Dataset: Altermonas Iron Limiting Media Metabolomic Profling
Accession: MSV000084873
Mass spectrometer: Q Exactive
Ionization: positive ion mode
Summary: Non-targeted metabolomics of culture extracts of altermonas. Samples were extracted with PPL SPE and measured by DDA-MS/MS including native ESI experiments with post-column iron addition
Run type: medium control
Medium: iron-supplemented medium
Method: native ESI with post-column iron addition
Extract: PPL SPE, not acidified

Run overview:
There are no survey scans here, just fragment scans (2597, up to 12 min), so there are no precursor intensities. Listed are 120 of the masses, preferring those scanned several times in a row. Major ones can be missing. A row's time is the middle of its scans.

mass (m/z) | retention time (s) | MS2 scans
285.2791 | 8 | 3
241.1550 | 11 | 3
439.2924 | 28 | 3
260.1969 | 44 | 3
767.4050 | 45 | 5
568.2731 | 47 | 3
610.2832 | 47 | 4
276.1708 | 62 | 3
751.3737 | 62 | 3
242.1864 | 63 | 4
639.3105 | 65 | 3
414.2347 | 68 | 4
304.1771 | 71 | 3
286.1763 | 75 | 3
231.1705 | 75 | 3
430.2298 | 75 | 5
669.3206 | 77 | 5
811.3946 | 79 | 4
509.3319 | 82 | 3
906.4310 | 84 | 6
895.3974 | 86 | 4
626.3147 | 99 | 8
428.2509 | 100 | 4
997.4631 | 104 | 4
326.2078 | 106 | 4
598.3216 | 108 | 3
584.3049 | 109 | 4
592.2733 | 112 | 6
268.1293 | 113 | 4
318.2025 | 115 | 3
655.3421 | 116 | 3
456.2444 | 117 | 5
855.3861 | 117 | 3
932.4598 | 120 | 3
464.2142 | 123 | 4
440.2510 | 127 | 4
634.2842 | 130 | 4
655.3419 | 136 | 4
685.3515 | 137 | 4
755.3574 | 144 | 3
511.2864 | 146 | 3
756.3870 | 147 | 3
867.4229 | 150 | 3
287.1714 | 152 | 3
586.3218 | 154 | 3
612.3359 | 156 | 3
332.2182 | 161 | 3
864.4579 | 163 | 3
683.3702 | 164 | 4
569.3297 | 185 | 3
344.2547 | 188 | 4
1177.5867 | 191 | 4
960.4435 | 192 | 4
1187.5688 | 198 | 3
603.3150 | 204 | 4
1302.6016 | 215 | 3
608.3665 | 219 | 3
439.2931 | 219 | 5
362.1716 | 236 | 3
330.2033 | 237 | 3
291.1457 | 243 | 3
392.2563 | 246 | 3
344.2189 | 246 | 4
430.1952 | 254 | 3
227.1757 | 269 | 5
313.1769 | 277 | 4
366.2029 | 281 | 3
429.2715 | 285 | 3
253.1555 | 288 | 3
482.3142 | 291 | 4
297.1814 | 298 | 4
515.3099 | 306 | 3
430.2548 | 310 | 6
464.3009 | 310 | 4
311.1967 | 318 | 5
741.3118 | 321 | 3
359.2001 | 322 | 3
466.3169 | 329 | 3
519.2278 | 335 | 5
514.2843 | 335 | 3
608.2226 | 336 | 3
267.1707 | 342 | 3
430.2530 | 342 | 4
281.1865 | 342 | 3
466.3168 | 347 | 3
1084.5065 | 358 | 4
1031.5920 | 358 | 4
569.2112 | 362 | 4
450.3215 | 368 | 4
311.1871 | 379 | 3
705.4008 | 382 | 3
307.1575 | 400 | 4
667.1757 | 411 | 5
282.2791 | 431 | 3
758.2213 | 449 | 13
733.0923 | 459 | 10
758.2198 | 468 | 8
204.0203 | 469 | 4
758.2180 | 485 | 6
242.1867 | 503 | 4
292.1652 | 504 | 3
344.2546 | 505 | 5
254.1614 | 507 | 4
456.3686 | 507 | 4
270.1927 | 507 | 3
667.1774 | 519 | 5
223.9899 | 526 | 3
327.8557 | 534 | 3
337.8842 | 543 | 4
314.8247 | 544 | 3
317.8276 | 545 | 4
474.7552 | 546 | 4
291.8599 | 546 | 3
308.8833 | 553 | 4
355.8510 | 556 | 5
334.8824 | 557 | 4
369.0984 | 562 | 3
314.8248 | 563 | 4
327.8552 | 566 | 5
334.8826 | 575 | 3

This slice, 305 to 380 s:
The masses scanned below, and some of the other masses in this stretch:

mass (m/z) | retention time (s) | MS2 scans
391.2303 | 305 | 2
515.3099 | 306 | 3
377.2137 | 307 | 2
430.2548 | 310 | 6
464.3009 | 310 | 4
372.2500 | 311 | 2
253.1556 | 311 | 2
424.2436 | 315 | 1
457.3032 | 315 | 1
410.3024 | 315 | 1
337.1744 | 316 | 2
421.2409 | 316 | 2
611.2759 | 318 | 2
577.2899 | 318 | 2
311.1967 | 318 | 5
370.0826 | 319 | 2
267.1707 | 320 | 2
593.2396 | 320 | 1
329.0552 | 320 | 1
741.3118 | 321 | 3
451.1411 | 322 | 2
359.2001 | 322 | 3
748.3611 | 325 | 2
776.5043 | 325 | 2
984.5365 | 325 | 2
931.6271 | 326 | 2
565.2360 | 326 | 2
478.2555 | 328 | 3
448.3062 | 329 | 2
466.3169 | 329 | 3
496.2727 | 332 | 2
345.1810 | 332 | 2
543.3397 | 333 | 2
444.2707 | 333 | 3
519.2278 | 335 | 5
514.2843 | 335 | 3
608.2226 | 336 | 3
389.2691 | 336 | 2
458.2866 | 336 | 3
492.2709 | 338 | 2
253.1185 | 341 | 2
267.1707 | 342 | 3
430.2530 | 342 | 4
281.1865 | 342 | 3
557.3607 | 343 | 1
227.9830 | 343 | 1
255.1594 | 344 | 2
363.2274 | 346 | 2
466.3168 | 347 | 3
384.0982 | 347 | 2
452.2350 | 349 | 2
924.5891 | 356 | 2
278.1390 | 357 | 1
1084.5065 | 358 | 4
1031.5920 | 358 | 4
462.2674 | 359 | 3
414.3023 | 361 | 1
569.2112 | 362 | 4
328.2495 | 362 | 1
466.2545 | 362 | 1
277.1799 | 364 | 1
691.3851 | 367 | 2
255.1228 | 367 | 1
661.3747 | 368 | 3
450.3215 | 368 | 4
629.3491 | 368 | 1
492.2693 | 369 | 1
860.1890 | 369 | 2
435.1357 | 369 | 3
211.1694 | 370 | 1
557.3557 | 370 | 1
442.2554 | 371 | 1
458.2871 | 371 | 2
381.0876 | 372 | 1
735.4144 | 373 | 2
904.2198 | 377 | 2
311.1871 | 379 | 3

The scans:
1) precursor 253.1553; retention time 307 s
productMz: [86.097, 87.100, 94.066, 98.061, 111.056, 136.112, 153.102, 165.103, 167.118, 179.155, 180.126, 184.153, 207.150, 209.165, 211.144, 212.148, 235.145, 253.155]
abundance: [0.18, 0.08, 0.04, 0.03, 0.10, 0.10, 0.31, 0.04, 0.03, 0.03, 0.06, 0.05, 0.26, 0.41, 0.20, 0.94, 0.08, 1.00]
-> Neutral losses: C2H2O to 211.144, CO2 to 209.165, CH2O2 to 207.150. Small ions: 153.102 C8H13N2O+, 136.112 C9H14N+, 111.056 C5H7N2O+, 86.097 C5H12N+. Possible markers: 86.097 (leucine or isoleucine immonium). No confident formula. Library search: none.

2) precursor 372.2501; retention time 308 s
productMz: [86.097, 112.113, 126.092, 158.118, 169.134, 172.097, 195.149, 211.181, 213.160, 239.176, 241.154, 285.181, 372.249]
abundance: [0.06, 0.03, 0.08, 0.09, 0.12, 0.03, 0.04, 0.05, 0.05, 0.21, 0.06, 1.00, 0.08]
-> Tentative composition C18H34N3O5+. A better scan would help confirm this. Confidence 0.80.
Fragment ions: 372.249 C18H34N3O5+ (precursor); 285.181 C14H25N2O4+ loss of C4H9NO; 241.154 C12H21N2O3+; 239.176 C13H23N2O2+; 213.160 C11H21N2O2+; 211.181 C12H23N2O+; 169.134 C9H17N2O+; 158.118 C8H16NO2+; 126.092 C7H12NO+; 86.097 C5H12N+

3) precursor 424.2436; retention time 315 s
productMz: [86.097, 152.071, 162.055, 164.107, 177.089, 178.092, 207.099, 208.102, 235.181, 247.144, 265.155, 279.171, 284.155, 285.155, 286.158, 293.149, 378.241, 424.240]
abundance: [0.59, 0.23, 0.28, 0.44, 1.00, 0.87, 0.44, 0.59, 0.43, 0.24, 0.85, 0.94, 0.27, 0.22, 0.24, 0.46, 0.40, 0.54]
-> Small ions: 164.107 C10H14NO+, 152.071 C8H10NO2+, 86.097 C5H12N+. Possible markers: 86.097 (leucine or isoleucine immonium). No confident formula. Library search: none.

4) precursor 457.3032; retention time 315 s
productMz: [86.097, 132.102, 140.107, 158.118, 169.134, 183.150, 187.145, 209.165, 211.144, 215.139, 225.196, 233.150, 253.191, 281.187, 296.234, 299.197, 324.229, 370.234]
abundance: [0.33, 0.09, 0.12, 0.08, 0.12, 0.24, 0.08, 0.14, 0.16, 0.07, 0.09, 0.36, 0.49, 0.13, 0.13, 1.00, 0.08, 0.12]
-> Small ions: 169.134 C9H17N2O+, 158.118 C8H16NO2+, 140.107 C8H14NO+, 132.102 C6H14NO2+, 86.097 C5H12N+. Possible markers: 86.097 (leucine or isoleucine immonium). Ranked ion formulas (unconfirmed): C22H41N4O6+, score 0.14. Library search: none.

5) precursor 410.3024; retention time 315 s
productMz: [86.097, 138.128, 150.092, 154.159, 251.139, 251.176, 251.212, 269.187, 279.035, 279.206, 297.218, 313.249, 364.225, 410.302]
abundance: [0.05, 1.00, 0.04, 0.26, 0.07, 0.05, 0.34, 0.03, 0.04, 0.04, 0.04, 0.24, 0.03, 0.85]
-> Small ions: 154.159 C10H20N+, 138.128 C9H16N+, 86.097 C5H12N+. Ranked ion formulas (unconfirmed): C22H40N3O4+, score 0.27. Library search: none.

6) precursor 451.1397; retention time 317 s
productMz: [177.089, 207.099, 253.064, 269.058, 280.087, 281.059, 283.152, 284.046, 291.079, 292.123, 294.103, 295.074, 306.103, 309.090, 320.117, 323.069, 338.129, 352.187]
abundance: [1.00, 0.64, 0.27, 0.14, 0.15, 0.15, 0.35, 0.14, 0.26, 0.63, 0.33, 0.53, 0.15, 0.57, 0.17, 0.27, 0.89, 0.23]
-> No confident formula. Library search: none.

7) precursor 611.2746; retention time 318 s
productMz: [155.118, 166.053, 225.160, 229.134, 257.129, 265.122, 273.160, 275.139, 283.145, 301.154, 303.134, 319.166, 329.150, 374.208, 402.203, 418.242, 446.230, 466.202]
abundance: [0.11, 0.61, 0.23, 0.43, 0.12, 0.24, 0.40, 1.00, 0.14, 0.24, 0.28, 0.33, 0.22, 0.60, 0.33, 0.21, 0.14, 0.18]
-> Small ions: 155.118 C8H15N2O+. No confident formula. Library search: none.

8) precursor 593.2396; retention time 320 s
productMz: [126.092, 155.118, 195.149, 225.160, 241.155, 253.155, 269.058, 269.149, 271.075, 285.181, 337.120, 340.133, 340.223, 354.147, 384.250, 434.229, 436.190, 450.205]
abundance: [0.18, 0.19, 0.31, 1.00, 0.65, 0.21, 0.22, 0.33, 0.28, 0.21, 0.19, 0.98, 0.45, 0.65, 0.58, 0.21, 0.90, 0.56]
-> Small ions: 126.092 C7H12NO+. No confident formula. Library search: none.

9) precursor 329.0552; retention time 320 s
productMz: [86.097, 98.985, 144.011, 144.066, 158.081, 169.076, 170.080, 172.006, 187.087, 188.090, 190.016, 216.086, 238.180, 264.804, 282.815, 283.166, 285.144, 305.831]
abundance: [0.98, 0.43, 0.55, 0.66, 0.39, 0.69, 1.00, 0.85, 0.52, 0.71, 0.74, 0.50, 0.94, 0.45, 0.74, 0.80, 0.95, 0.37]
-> Small ions: 158.081 C7H12NO3+, 144.066 C6H10NO3+, 86.097 C5H12N+. Possible markers: 86.097 (leucine or isoleucine immonium). No confident formula. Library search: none.

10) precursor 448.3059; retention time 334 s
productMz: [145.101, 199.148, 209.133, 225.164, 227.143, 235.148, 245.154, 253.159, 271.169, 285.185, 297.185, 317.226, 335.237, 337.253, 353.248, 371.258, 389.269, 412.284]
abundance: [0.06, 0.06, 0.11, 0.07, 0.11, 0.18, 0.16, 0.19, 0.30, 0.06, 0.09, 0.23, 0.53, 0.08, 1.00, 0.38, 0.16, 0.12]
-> Tentative composition C26H42NO5+. Confidence 0.79.
Fragment ions: 412.284 C26H38NO3+ loss of 2 H2O; 389.269 C24H37O4+ loss of C2H5NO; 371.258 C24H35O3+ loss of C2H7NO2; 353.248 C24H33O2+; 337.253 C24H33O+; 335.237 C24H31O+; 317.226 C24H29+; 285.185 C19H25O2+; 271.169 C18H23O2+; 245.154 C16H21O2+; 235.148 C18H19+; 227.143 C16H19O+; 225.164 C17H21+; 209.133 C16H17+; 199.148 C15H19+; 145.101 C11H13+

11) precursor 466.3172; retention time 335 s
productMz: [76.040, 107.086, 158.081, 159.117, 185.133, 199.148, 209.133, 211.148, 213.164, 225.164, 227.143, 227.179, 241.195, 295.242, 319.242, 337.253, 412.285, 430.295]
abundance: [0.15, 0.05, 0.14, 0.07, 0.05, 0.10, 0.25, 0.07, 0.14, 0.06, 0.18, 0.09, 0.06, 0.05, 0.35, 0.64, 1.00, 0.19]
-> glycocholic acid, C26H43NO6, [M+H]+, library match (level 2). SMILES CC(CCC(=O)NCC(=O)O)C1CCC2C3C(O)CC4CC(O)CCC4(C)C3CC(O)C12C Isomers are not excluded. Compound class: Lipids and lipid-like molecules > Steroids and steroid derivatives.
Fragment ions: 430.295 C26H40NO4+ loss of 2 H2O; 412.285 C26H38NO3+ loss of 3 H2O; 337.253 C24H33O+; 319.242 C24H31+; 241.195 C18H25+; 227.143 C16H19O+; 225.164 C17H21+; 213.164 C16H21+; 211.148 C16H19+; 209.133 C16H17+; 199.148 C15H19+; 185.133 C14H17+; 159.117 C12H15+; 158.081 C7H12NO3+ (*C(C)CCC(=O)NCC(=O)O); 107.086 C8H11+; 76.040 C2H6NO2+

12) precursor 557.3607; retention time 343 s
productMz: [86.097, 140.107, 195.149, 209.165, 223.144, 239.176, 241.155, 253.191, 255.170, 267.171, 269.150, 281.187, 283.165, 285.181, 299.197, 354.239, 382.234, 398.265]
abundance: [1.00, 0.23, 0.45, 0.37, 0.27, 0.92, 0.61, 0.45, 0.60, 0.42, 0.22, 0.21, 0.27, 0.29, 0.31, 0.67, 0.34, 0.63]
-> Small ions: 140.107 C8H14NO+, 86.097 C5H12N+. Possible markers: 86.097 (leucine or isoleucine immonium). No confident formula. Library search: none.

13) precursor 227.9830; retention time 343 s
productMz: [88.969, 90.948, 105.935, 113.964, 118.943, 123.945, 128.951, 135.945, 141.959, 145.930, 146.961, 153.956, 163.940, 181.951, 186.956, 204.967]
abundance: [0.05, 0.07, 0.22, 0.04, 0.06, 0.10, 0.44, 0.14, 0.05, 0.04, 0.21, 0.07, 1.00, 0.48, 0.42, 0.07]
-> Reads as inorganic or metal-containing ion. Confidence 0.80.

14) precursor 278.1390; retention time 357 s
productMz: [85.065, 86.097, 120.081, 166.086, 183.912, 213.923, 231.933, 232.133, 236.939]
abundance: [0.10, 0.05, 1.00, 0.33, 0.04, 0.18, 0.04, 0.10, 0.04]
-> Ion C15H20NO4+, likely [M+H]+ of C15H19NO4; structure open. Confidence 0.95. Class: Carboxylic acids and derivatives.
Fragment ions: 232.133 C14H18NO2+ loss of CH2O2; 166.086 C9H12NO2+; 120.081 C8H10N+; 86.097 C5H12N+; 85.065 C5H9O+
Candidates for C15H19NO4 [M+H]+, with the chance of each: CC(C)CC(=O)C(=O)NC(Cc1ccccc1)C(=O)O (in silico): 0.15; CCC(C)C(=O)C(=O)NC(Cc1ccccc1)C(=O)O (in silico): 0.03; other: 0.82

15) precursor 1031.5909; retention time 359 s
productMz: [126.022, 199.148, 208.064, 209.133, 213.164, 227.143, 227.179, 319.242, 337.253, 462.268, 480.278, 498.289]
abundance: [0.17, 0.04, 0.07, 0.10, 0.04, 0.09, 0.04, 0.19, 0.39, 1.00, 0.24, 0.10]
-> Ion formula C52H91N2O14S2+; adduct and structure open. Confidence 1.00. Class: Steroids and steroid derivatives.
Fragment ions: 480.278 C26H42NO5S+; 462.268 C26H40NO4S+; 227.143 C16H19O+; 213.164 C16H21+; 208.064 C7H14NO4S+; 199.148 C15H19+; 126.022 C2H8NO3S+

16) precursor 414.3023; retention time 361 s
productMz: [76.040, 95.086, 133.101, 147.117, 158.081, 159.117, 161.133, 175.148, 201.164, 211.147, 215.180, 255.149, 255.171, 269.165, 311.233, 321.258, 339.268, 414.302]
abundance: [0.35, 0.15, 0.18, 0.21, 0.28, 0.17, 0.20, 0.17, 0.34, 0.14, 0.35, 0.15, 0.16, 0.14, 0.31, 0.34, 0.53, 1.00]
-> Ion formula C26H40NO3+; adduct and structure open. Confidence 1.00. Class: Steroids and steroid derivatives.
Fragment ions: 414.302 C26H40NO3+ (precursor); 339.268 C24H35O+ loss of C2H5NO2; 321.258 C24H33+ loss of C2H7NO3; 215.180 C16H23+; 201.164 C15H21+; 175.148 C13H19+; 161.133 C12H17+; 159.117 C12H15+; 158.081 C7H12NO3+; 147.117 C11H15+; 133.101 C10H13+; 95.086 C7H11+; 76.040 C2H6NO2+

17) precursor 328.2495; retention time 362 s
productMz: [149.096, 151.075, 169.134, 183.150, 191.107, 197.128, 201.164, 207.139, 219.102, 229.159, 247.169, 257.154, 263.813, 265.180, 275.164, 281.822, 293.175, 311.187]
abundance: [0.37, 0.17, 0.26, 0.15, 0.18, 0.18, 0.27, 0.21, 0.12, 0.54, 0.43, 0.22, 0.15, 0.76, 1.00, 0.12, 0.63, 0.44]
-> No confident formula. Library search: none.

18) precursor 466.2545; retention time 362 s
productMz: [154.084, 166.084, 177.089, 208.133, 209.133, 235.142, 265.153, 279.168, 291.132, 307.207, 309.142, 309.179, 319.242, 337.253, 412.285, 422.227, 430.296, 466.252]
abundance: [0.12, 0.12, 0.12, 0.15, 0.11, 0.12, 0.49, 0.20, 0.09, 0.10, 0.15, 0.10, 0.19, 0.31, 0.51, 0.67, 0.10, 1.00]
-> Ion C21H37N3NaO7+, likely [M+Na]+ of C21H37N3O7; structure open. Confidence 0.78.
Fragment ions: 466.252 C21H37N3NaO7+ (precursor); 422.227 C19H33N3NaO6+ loss of C2H4O; 309.179 C14H26N2NaO4+; 309.142 C13H22N2NaO5+; 291.132 C13H20N2NaO4+; 279.168 C13H24N2NaO3+; 265.153 C12H22N2NaO3+; 235.142 C11H20N2NaO2+; 209.133 C16H17+; 208.133 C12H18NO2+; 177.089 C9H14NaO2+; 166.084 C7H13NNaO2+; 154.084 C6H13NNaO2+

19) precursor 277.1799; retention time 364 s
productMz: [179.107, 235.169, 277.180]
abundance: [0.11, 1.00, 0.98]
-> Ion formula C17H25O3+; adduct and structure open. Confidence 0.99.
Fragment ions: 277.180 C17H25O3+ (precursor); 235.169 C15H23O2+ loss of C2H2O; 179.107 C11H15O2+ loss of C6H10O

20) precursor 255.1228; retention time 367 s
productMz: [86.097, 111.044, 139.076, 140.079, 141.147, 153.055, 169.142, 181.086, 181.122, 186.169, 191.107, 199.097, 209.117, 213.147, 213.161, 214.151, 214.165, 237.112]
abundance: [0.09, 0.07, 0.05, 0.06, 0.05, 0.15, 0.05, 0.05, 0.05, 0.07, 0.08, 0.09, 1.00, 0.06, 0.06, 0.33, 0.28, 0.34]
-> Ion C13H19O5+, likely [M+H]+ of C13H18O5; structure open. Confidence 0.87.
Fragment ions: 237.112 C13H17O4+ loss of H2O; 209.117 C12H17O3+ loss of CH2O2; 199.097 C10H15O4+ loss of C3H4O; 191.107 C12H15O2+ loss of CH2O2 + H2O; 181.122 C11H17O2+ loss of C2H2O3; 181.086 C10H13O3+ loss of C3H6O2; 153.055 C8H9O3+; 139.076 C8H11O2+; 111.044 C6H7O2+

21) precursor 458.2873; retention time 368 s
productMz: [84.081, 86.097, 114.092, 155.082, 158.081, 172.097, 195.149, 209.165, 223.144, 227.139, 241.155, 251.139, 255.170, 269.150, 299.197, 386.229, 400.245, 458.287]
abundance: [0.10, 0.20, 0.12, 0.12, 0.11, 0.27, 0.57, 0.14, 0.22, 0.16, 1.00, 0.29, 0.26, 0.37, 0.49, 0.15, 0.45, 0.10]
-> Ion C22H40N3O7+, likely [M+H]+ of C22H39N3O7; structure open. A better scan would help confirm this. Confidence 0.73.
Fragment ions: 458.287 C22H40N3O7+ (precursor); 400.245 C19H34N3O6+ loss of C3H6O; 386.229 C18H32N3O6+ loss of C4H8O; 299.197 C15H27N2O4+; 269.150 C13H21N2O4+; 255.170 C13H23N2O3+; 251.139 C13H19N2O3+; 241.155 C12H21N2O3+; 227.139 C11H19N2O3+; 223.144 C12H19N2O2+; 209.165 C12H21N2O+; 195.149 C11H19N2O+; 172.097 C8H14NO3+; 158.081 C7H12NO3+; 155.082 C7H11N2O2+; 114.092 C6H12NO+; 86.097 C5H12N+; 84.081 C5H10N+

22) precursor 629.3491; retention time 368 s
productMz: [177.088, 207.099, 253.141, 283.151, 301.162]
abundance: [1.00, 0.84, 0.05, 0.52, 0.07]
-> Ranked ion formulas (unconfirmed): C30H54NaO12+, score 0.24. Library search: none.

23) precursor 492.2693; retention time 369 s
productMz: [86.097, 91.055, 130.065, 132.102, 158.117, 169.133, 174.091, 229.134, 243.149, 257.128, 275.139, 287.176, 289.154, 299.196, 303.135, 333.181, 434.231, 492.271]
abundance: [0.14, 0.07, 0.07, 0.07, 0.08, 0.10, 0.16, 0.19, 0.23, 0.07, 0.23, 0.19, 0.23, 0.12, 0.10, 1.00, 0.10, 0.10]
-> Tentative composition C21H44NNaO8P+. Another ion of the same compound would help confirm this. Confidence 0.55.
Fragment ions: 492.271 C21H44NNaO8P+ (precursor); 333.181 C14H31NaO5P+; 303.135 C12H25NaO5P+; 289.154 C12H27NaO4P+; 287.176 C13H29NaO3P+; 275.139 C11H25NaO4P+; 257.128 C11H23NaO3P+; 174.091 C11H12NO+; 158.117 C8H16NO2+; 132.102 C6H14NO2+; 130.065 C9H8N+; 91.055 C7H7+; 86.097 C5H12N+

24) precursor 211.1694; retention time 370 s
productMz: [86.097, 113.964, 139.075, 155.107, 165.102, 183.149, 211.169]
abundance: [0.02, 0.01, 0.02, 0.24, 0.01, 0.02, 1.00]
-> Ion C13H23O2+, likely [M+H]+ of C13H22O2; structure open. Confidence 0.74.
Fragment ions: 211.169 C13H23O2+ (precursor); 155.107 C9H15O2+ loss of C4H8; 139.075 C8H11O2+ loss of C5H12

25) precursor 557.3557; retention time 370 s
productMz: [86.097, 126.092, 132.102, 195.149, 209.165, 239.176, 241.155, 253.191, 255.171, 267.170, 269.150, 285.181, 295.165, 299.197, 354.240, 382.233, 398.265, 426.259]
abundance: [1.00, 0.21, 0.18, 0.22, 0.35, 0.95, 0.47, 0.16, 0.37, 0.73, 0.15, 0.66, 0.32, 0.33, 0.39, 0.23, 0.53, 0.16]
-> Small ions: 132.102 C6H14NO2+, 126.092 C7H12NO+, 86.097 C5H12N+. Possible markers: 86.097 (leucine or isoleucine immonium). Ranked ion formulas (unconfirmed): C27H49N4O8+, score 0.10. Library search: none.

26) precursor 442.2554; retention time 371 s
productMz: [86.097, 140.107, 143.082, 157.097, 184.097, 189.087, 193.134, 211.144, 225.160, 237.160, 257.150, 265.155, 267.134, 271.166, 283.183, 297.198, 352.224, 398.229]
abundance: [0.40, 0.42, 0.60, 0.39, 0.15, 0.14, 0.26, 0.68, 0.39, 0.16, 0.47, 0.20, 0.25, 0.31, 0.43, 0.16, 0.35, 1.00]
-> Ion formula C21H36N3O7+; adduct and structure open. Confidence 0.93.
Fragment ions: 398.229 C19H32N3O6+ loss of C2H4O; 352.224 C18H30N3O4+ loss of C3H6O3; 271.166 C13H23N2O4+; 267.134 C13H19N2O4+; 265.155 C14H21N2O3+; 257.150 C12H21N2O4+; 237.160 C13H21N2O2+; 225.160 C12H21N2O2+; 211.144 C11H19N2O2+; 193.134 C11H17N2O+; 189.087 C7H13N2O4+; 184.097 C9H14NO3+; 157.097 C7H13N2O2+; 143.082 C6H11N2O2+; 140.107 C8H14NO+; 86.097 C5H12N+

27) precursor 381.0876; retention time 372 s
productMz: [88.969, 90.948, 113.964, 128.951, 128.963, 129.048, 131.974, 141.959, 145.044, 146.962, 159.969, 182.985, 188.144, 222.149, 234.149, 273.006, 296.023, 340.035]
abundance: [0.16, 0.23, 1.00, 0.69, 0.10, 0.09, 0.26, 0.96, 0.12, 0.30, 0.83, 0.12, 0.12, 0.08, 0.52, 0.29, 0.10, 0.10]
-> Likely iron adduct ion: FeC16H23NO6+. Confidence 0.78.

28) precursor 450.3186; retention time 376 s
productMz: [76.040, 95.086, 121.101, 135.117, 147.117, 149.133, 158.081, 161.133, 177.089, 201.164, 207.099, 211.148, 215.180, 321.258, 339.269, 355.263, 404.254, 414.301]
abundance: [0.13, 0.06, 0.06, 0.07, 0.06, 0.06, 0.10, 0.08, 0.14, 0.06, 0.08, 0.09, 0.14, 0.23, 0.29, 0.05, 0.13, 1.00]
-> Small ions: 161.133 C12H17+, 158.081 C7H12NO3+, 149.133 C11H17+, 147.117 C11H15+, 135.117 C10H15+, 121.101 C9H13+, 95.086 C7H11+. No confident formula. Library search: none.

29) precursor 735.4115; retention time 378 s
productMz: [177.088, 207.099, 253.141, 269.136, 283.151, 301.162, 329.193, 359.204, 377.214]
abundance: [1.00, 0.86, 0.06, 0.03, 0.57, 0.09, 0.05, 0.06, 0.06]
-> Ranked ion formulas (unconfirmed): C41H60NaO10+, score 0.11. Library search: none.

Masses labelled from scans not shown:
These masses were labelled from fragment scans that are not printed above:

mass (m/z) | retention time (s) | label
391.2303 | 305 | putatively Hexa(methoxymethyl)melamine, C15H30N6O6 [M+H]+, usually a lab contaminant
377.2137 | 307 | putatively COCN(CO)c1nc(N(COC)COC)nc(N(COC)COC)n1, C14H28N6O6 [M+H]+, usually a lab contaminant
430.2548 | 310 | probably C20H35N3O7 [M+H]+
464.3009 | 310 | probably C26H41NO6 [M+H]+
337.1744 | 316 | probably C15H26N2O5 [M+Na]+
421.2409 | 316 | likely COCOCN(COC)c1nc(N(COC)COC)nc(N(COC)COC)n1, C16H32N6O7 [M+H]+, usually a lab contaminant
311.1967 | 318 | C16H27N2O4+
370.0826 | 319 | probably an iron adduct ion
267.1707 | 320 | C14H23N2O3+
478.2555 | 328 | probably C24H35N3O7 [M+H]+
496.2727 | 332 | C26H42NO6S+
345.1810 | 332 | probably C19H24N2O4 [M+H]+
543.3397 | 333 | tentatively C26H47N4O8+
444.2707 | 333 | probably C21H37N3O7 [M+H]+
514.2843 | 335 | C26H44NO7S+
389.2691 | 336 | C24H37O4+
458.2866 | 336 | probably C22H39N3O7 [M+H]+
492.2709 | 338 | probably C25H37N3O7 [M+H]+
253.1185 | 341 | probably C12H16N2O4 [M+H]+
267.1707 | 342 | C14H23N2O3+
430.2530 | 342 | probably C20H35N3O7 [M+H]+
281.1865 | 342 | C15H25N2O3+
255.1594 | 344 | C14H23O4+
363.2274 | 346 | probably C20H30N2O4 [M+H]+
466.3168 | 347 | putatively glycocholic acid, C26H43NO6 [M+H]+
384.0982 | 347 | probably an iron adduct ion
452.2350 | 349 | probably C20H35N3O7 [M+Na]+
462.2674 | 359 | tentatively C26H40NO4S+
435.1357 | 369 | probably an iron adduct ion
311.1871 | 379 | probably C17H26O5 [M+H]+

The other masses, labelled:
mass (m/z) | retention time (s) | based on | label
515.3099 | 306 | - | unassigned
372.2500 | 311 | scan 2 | tentatively C18H34N3O5+
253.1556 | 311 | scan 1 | unassigned
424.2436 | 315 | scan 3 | unassigned
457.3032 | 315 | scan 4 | unassigned
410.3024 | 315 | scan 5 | unassigned
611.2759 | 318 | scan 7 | unassigned
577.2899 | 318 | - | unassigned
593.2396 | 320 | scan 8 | unassigned
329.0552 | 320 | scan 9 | unassigned
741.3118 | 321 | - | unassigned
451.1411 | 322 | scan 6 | unassigned
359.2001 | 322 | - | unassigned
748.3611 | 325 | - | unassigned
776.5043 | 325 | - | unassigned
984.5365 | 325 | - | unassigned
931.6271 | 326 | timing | probably [2M+H]+ of the molecule that gives 466.3169 (putatively glycocholic acid)
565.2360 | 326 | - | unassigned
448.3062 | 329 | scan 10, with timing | probably [M+H-H2O]+ of the molecule that gives 466.3169 (putatively glycocholic acid)
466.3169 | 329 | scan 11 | putatively glycocholic acid, C26H43NO6 [M+H]+
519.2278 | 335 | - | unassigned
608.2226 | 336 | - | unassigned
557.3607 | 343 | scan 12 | unassigned
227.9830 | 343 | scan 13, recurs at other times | probably an inorganic or metal-containing ion (perhaps background, or a peak's tail)
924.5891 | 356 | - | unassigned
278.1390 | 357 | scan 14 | probably C15H19NO4 [M+H]+
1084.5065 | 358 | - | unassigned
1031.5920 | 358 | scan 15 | C52H91N2O14S2+
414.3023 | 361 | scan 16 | C26H40NO3+
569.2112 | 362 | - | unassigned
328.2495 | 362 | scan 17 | unassigned
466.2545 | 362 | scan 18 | probably C21H37N3O7 [M+Na]+
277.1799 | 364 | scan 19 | C17H25O3+
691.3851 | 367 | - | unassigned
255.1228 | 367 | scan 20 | probably C13H18O5 [M+H]+
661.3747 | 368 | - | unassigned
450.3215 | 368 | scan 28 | unassigned
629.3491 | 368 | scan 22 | unassigned
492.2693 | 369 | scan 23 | tentatively C21H44NNaO8P+
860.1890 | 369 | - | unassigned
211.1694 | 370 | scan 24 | probably C13H22O2 [M+H]+
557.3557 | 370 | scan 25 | unassigned
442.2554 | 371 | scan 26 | C21H36N3O7+
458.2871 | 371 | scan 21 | probably C22H39N3O7 [M+H]+
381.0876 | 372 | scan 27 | probably an iron adduct ion
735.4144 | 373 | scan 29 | unassigned
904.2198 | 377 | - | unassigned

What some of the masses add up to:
- At 329 s, 3 masses probably come from one molecule, putatively glycocholic acid (C26H43NO6): 466.3169 [M+H]+, 448.3062 [M+H-H2O]+ and 931.6271 [2M+H]+.